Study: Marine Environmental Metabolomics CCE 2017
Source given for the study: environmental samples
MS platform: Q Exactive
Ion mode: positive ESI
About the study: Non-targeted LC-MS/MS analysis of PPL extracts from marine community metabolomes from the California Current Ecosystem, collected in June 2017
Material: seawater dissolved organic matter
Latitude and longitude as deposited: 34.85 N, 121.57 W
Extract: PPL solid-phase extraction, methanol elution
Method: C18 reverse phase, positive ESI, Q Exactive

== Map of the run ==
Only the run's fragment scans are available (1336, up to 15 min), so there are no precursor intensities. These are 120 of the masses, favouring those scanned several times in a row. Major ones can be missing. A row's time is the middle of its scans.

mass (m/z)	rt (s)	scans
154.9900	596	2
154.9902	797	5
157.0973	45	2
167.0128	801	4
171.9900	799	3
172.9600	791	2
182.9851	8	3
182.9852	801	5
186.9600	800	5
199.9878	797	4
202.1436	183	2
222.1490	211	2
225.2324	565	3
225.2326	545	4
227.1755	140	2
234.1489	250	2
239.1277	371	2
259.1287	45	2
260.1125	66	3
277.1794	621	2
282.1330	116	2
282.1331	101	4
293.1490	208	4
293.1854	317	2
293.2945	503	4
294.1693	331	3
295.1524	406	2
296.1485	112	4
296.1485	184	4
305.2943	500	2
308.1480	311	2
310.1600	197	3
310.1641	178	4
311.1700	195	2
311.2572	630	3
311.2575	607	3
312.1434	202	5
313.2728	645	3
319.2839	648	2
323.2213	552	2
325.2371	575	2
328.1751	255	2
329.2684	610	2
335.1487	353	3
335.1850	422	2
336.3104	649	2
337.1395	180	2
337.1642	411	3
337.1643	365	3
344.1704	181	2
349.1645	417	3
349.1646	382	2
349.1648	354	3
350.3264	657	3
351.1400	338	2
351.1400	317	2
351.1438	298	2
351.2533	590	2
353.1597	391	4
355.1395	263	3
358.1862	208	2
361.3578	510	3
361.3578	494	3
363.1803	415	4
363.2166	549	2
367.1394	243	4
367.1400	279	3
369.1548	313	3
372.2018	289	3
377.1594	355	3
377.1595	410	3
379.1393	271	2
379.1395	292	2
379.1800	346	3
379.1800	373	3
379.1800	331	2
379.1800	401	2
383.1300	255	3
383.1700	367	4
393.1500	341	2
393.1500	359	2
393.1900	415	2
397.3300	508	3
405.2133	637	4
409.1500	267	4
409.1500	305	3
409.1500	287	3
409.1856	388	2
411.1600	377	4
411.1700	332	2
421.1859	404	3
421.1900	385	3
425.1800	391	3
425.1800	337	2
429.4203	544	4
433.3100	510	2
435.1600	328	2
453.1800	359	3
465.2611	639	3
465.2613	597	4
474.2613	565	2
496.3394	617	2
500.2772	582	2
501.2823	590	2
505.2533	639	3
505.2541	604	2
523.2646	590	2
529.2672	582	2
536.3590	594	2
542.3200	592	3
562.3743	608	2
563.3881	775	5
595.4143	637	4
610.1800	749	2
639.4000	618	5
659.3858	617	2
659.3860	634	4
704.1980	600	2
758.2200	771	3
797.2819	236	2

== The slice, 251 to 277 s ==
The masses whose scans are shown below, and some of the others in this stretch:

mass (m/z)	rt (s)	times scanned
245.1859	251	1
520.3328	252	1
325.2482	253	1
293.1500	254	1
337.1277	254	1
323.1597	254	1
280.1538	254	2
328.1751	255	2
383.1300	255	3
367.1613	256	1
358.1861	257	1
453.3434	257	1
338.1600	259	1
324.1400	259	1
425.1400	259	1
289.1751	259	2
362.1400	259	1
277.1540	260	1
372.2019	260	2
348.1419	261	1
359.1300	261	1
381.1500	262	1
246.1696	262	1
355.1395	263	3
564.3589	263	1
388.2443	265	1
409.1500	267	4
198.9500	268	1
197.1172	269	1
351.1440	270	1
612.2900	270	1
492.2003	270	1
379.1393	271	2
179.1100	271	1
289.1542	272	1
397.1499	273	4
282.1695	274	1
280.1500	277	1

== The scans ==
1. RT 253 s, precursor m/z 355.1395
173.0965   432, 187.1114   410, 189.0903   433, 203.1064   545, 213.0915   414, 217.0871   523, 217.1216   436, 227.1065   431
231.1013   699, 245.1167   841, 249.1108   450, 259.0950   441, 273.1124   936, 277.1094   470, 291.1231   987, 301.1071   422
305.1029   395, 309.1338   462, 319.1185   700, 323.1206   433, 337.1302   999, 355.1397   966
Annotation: C17H23O8+; most likely C17H22O8 as [M+H]+. No structure assigned.
Annotated peaks: 355.1397 precursor; 319.1185 C17H19O6+ (loss of 2 H2O); 309.1338 C16H21O6+ (loss of CH2O2); 305.1029 C16H17O6+; 301.1071 C17H17O5+ (loss of 3 H2O); 291.1231 C16H19O5+ (loss of CH2O2 + H2O); 273.1124 C16H17O4+; 245.1167 C15H17O3+; 231.1013 C14H15O3+; 227.1065 C15H15O2+; 217.1216 C14H17O2+; 213.0915 C14H13O2+; 203.1064 C13H15O2+; 189.0903 C12H13O2+; 187.1114 C13H15O+; 173.0965 C12H13O+

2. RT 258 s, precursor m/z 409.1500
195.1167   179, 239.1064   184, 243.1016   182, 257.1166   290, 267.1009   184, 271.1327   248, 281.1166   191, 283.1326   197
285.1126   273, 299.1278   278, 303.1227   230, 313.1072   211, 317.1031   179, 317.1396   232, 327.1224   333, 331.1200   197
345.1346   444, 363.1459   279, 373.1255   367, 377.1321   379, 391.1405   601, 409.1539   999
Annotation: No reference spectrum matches. Formula: undetermined. Neutral losses: H2O to 391.1405, CH2O2 to 363.1459, CH2O2 + H2O to 345.1346.

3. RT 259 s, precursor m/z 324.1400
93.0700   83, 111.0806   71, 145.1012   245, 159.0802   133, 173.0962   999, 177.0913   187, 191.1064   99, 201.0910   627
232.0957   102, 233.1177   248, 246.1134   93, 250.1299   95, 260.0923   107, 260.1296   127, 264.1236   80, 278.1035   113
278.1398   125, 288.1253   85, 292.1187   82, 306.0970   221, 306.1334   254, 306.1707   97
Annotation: Likely calcium adduct ion: CaC16H27NOCl+.

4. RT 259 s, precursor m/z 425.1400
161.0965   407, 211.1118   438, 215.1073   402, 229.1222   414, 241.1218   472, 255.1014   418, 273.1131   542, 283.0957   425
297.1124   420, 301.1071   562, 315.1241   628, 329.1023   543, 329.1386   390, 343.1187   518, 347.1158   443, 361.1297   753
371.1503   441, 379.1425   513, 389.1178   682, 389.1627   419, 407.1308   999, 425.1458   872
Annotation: Likely calcium adduct ion: CaC15H31NO8S+. This scan alone may not settle the call.

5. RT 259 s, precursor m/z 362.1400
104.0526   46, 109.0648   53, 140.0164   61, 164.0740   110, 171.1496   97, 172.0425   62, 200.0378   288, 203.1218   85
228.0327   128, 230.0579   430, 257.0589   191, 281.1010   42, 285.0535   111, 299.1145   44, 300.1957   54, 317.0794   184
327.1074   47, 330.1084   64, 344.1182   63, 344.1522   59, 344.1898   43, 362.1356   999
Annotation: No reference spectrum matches. Formula: undetermined. Fragments with one fitting formula: 171.1496 C9H19N2O+, 109.0648 C7H9O+.

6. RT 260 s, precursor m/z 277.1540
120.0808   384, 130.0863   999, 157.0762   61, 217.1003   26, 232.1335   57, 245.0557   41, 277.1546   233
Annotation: C15H21N2O3+; most likely C15H20N2O3 as [M+H]+. No structure assigned. Class: Carboxylic acids and derivatives.
Annotated peaks: 277.1546 precursor; 232.1335 C14H18NO2+ (loss of CH3NO); 157.0762 C10H9N2+; 130.0863 C6H12NO2+; 120.0808 C8H10N+

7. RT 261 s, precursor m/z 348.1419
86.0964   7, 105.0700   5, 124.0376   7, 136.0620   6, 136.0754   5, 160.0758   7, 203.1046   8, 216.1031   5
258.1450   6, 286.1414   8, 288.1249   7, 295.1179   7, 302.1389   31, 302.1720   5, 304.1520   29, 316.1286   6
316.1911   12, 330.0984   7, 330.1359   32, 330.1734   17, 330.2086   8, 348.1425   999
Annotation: Composition C16H23NNaO6+; not identified further. Another ion of the same compound would help confirm this.

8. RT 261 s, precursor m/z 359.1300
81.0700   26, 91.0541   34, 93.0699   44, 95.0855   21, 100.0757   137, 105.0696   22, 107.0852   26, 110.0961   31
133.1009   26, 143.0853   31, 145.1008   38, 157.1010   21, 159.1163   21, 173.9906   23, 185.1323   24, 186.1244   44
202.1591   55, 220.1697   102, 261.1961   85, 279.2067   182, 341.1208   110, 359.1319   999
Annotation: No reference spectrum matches. Formula: undetermined. Neutral losses: H2O to 341.1208. Fragments with one fitting formula: 159.1163 C12H15+, 157.1010 C12H13+, 145.1008 C11H13+, 143.0853 C11H11+, 133.1009 C10H13+, 110.0961 C7H12N+, 107.0852 C8H11+, 105.0696 C8H9+, 100.0757 C5H10NO+, 95.0855 C7H11+, 93.0699 C7H9+, 91.0541 C7H7+, 81.0700 C6H9+.

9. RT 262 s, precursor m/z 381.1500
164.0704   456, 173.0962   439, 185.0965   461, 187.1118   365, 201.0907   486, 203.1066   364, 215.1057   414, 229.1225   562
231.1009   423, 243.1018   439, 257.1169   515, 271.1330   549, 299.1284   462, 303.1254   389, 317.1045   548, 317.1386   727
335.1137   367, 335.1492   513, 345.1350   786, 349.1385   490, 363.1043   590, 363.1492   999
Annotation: Likely calcium adduct ion: CaC14H31NO6S+.

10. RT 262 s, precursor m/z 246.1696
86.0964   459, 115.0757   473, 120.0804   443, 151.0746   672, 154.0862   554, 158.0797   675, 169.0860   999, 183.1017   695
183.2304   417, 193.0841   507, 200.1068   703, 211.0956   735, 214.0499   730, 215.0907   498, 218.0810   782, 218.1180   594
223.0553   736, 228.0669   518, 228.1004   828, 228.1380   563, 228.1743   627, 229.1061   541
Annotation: Tentative composition C12H24NO4+.

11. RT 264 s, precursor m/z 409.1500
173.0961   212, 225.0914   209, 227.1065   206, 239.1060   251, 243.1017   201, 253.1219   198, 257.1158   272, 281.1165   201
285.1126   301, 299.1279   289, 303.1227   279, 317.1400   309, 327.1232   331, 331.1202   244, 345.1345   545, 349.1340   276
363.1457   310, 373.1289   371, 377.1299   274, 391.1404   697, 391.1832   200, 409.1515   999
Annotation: [M+H]+ of C20H24O9; a weak lead is Eurycomanone, C=C1C(O)C2(O)OCC34C(CC5C(C)=CC(=O)C(O)C5(C)C23)OC(=O)C(O)C14O or something close to it.
Annotated peaks: 409.1515 precursor; 391.1404 C20H23O8+ (loss of H2O); 373.1289 C20H21O7+ (loss of 2 H2O); 345.1345 C19H21O6+ (loss of CH2O2 + H2O); 327.1232 C19H19O5+; 303.1227 C17H19O5+; 299.1279 C18H19O4+; 285.1126 C17H17O4+; 281.1165 C18H17O3+; 253.1219 C17H17O2+; 243.1017 C15H15O3+; 239.1060 C16H15O2+; 227.1065 C15H15O2+; 225.0914 C15H13O2+; 173.0961 C12H13O+
Ranked candidates for C20H24O9 [M+H]+: Eurycomanone, C=C1C(O)C2(O)OCC34C(CC5C(C)=CC(=O)C(O)C5(C)C23)OC(=O)C(O)C14O (0.19); CC1C(=O)OC2C(O)C34C5CC(C(C)(C)C)C36CC(=O)OC6OC4(C(=O)O5)C12O (0.09); CC1=CC(=O)C(O)C2(C)C1CC1OC(=O)C(O)C3(O)C(C)C4(O)C(=O)OCC13C42 (0.07); not listed (0.65)

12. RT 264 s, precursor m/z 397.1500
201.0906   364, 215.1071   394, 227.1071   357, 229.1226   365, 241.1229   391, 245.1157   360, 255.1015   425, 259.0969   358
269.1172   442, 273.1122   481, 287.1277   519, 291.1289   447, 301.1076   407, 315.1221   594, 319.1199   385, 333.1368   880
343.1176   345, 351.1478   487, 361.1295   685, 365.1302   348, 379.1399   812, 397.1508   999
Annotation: C19H25O9+; most likely C19H24O9 as [M+H]+. No structure assigned.
Annotated peaks: 397.1508 precursor; 379.1399 C19H23O8+ (loss of H2O); 361.1295 C19H21O7+ (loss of 2 H2O); 343.1176 C19H19O6+ (loss of 3 H2O); 315.1221 C18H19O5+; 301.1076 C17H17O5+; 287.1277 C17H19O4+; 273.1122 C16H17O4+; 269.1172 C17H17O3+; 259.0969 C15H15O4+; 255.1015 C16H15O3+; 241.1229 C16H17O2+; 229.1226 C15H17O2+; 227.1071 C15H15O2+; 215.1071 C14H15O2+; 201.0906 C13H13O2+

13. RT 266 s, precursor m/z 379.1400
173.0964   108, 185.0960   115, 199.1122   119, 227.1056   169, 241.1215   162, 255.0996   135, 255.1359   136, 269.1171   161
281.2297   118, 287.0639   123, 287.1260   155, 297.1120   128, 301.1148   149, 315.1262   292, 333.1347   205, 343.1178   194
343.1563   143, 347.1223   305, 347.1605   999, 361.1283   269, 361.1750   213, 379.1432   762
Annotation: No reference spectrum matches. Formula: undetermined. Neutral losses: CH2O2 to 333.1347.

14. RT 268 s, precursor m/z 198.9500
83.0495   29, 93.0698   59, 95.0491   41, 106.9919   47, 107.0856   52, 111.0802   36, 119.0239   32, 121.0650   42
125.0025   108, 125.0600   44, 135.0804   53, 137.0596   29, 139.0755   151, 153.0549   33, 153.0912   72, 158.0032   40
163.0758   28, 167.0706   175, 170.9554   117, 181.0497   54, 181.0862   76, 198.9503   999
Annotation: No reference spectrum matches. Formula: undetermined. Neutral losses: CO to 170.9554.

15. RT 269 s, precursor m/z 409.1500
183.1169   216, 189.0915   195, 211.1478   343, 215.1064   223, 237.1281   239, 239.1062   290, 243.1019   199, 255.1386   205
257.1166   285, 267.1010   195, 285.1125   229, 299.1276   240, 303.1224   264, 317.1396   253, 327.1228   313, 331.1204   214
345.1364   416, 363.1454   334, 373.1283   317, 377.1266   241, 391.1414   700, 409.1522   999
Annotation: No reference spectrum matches. Formula: undetermined. Neutral losses: 2 H2O to 373.1283, CH2O2 to 363.1454.

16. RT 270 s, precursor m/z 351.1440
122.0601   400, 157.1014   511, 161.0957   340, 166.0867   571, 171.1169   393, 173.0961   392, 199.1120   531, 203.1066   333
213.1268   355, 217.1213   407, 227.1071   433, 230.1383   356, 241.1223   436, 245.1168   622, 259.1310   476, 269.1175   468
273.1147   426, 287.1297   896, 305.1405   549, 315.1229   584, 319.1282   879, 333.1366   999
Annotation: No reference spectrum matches. Formula: undetermined. Neutral losses: 2 H2O to 315.1229. Fragments with one fitting formula: 171.1169 C13H15+, 166.0867 C9H12NO2+, 157.1014 C12H13+, 122.0601 C7H8NO+.

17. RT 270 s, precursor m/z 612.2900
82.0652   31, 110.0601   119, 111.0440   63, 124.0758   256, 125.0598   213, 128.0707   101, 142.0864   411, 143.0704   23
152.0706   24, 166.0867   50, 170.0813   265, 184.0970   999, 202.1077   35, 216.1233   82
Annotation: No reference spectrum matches. Formula: undetermined. Fragments with one fitting formula: 170.0813 C8H12NO3+, 142.0864 C7H12NO2+, 128.0707 C6H10NO2+, 125.0598 C7H9O2+, 124.0758 C7H10NO+, 111.0440 C6H7O2+, 110.0601 C6H8NO+.

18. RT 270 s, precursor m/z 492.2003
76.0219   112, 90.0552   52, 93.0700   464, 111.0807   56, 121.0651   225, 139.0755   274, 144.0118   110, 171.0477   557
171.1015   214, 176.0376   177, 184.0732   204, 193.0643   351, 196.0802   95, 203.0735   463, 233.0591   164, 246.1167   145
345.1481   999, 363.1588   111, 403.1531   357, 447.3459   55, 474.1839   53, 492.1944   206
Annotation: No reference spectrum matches. Candidate ion formulas, none certain: C20H34N3O9S+, score 0.53. If C20H34N3O9S+: fragment formulas: 403.1531 C17H27N2O7S+, 363.1588 C15H27N2O6S+, 345.1481 C15H25N2O5S+, 246.1167 C11H20NO3S+, 203.0735 C9H15O3S+, 196.0802 C10H14NOS+, 176.0376 C6H10NO3S+, 171.1015 C9H15O3+, 171.0477 C8H11O2S+, 144.0118 C5H6NO2S+, 139.0755 C8H11O2+, 121.0651 C8H9O+, 111.0807 C7H11O+, 93.0700 C7H9+, 90.0552 C3H8NO2+, 76.0219 C2H6NS+. Neutral losses: C5H7NO3 to 363.1588.

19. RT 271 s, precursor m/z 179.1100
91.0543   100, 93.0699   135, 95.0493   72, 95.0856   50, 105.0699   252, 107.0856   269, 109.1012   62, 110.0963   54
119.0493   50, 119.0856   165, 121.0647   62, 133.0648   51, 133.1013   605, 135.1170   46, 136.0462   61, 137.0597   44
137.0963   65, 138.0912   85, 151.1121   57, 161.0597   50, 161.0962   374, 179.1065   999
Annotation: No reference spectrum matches. Formula: undetermined.

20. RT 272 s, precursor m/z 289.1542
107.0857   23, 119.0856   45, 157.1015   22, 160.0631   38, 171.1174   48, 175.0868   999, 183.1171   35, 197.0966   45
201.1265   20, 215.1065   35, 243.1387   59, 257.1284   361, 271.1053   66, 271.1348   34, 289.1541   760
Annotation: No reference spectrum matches. Candidate ion formulas, none certain: C16H21N2O3+, score 0.68. Top candidate: [M+H]+ of C16H20N2O3. If C16H21N2O3+: assigned ions: 257.1284 C15H17N2O2+, 197.0966 C14H13O+, 175.0868 C10H11N2O+, 171.1174 C13H15+, 119.0856 C9H11+. Neutral losses: CH4O to 257.1284.

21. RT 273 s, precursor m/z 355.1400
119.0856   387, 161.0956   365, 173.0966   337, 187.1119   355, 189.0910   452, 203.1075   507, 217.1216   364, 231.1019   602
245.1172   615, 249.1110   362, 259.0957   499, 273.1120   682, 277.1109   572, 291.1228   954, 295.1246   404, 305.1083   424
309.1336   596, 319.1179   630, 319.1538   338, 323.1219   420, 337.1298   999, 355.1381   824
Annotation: C17H23O8+; most likely C17H22O8 as [M+H]+. No structure assigned.
Annotated peaks: 355.1381 precursor; 319.1179 C17H19O6+ (loss of 2 H2O); 309.1336 C16H21O6+ (loss of CH2O2); 291.1228 C16H19O5+ (loss of CH2O2 + H2O); 273.1120 C16H17O4+; 259.0957 C15H15O4+; 245.1172 C15H17O3+; 231.1019 C14H15O3+; 217.1216 C14H17O2+; 203.1075 C13H15O2+; 189.0910 C12H13O2+; 187.1119 C13H15O+; 173.0966 C12H13O+; 161.0956 C11H13O+; 119.0856 C9H11+

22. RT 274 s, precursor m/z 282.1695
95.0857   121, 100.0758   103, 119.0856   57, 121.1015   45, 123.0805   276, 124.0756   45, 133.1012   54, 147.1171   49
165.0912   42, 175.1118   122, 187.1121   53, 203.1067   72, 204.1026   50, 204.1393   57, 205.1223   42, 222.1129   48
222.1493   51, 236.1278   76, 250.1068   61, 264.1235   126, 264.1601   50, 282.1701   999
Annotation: C15H24NO4+; most likely C15H23NO4 as [M+H]+. No structure assigned.
Annotated peaks: 282.1701 precursor; 264.1601 C15H22NO3+ (loss of H2O); 236.1278 C13H18NO3+ (loss of C2H6O); 222.1493 C13H20NO2+ (loss of C2H4O2); 222.1129 C12H16NO3+ (loss of C3H8O); 205.1223 C13H17O2+ (loss of C2H7NO2); 204.1393 C13H18NO+ (loss of C2H6O3); 204.1026 C12H14NO2+; 203.1067 C13H15O2+; 187.1121 C13H15O+; 175.1118 C12H15O+; 165.0912 C10H13O2+; 147.1171 C11H15+; 133.1012 C10H13+; 124.0756 C7H10NO+; 123.0805 C8H11O+; 121.1015 C9H13+; 119.0856 C9H11+; 100.0758 C5H10NO+; 95.0857 C7H11+

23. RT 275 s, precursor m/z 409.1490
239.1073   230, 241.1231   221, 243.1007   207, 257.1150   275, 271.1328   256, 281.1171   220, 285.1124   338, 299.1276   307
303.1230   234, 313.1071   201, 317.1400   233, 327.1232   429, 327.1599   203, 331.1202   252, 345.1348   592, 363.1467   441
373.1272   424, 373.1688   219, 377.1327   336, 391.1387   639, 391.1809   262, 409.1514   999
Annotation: [M+H]+ of C20H24O9; a weak lead is Eurycomanone, C=C1C(O)C2(O)OCC34C(CC5C(C)=CC(=O)C(O)C5(C)C23)OC(=O)C(O)C14O or something close to it.
Annotated peaks: 409.1514 precursor; 391.1387 C20H23O8+ (loss of H2O); 373.1272 C20H21O7+ (loss of 2 H2O); 345.1348 C19H21O6+ (loss of CH2O2 + H2O); 327.1232 C19H19O5+; 313.1071 C18H17O5+; 303.1230 C17H19O5+; 299.1276 C18H19O4+; 285.1124 C17H17O4+; 281.1171 C18H17O3+; 271.1328 C17H19O3+; 241.1231 C16H17O2+; 239.1073 C16H15O2+
Ranked candidates for C20H24O9 [M+H]+: Eurycomanone, C=C1C(O)C2(O)OCC34C(CC5C(C)=CC(=O)C(O)C5(C)C23)OC(=O)C(O)C14O (0.19); CC1C(=O)OC2C(O)C34C5CC(C(C)(C)C)C36CC(=O)OC6OC4(C(=O)O5)C12O (0.09); CC1=CC(=O)C(O)C2(C)C1CC1OC(=O)C(O)C3(O)C(C)C4(O)C(=O)OCC13C42 (0.07); not listed (0.65)

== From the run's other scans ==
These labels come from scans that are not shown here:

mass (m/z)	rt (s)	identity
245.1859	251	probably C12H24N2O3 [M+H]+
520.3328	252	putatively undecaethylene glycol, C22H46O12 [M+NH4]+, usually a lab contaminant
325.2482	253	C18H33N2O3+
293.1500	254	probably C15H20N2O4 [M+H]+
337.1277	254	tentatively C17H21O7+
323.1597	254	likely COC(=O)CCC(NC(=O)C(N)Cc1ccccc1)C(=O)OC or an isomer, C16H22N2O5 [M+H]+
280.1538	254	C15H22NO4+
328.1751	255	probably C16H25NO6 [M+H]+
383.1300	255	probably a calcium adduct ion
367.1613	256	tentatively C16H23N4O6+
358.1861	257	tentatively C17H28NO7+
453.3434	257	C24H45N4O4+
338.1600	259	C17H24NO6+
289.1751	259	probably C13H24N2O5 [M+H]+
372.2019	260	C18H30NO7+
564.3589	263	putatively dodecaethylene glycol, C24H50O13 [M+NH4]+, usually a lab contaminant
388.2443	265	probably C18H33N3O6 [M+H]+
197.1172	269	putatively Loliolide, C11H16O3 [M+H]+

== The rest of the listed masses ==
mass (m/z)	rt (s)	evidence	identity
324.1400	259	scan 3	probably a calcium adduct ion
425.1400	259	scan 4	probably a calcium adduct ion
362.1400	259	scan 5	unknown
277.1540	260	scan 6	probably C15H20N2O3 [M+H]+
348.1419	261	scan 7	probably C16H23NNaO6+
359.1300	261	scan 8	unknown
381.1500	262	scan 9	probably a calcium adduct ion
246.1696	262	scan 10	tentatively C12H24NO4+
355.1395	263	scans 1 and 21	probably C17H22O8 [M+H]+
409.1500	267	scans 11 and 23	tentatively Eurycomanone or an isomer, C20H24O9 [M+H]+
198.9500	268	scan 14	unknown
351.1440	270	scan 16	unknown
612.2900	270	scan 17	unknown
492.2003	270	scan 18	unknown
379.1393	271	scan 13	unknown
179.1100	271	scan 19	unknown
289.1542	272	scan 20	unknown
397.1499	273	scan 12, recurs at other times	probably C19H24O9 [M+H]+ (perhaps background, or a peak's tail)
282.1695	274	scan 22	probably C15H23NO4 [M+H]+
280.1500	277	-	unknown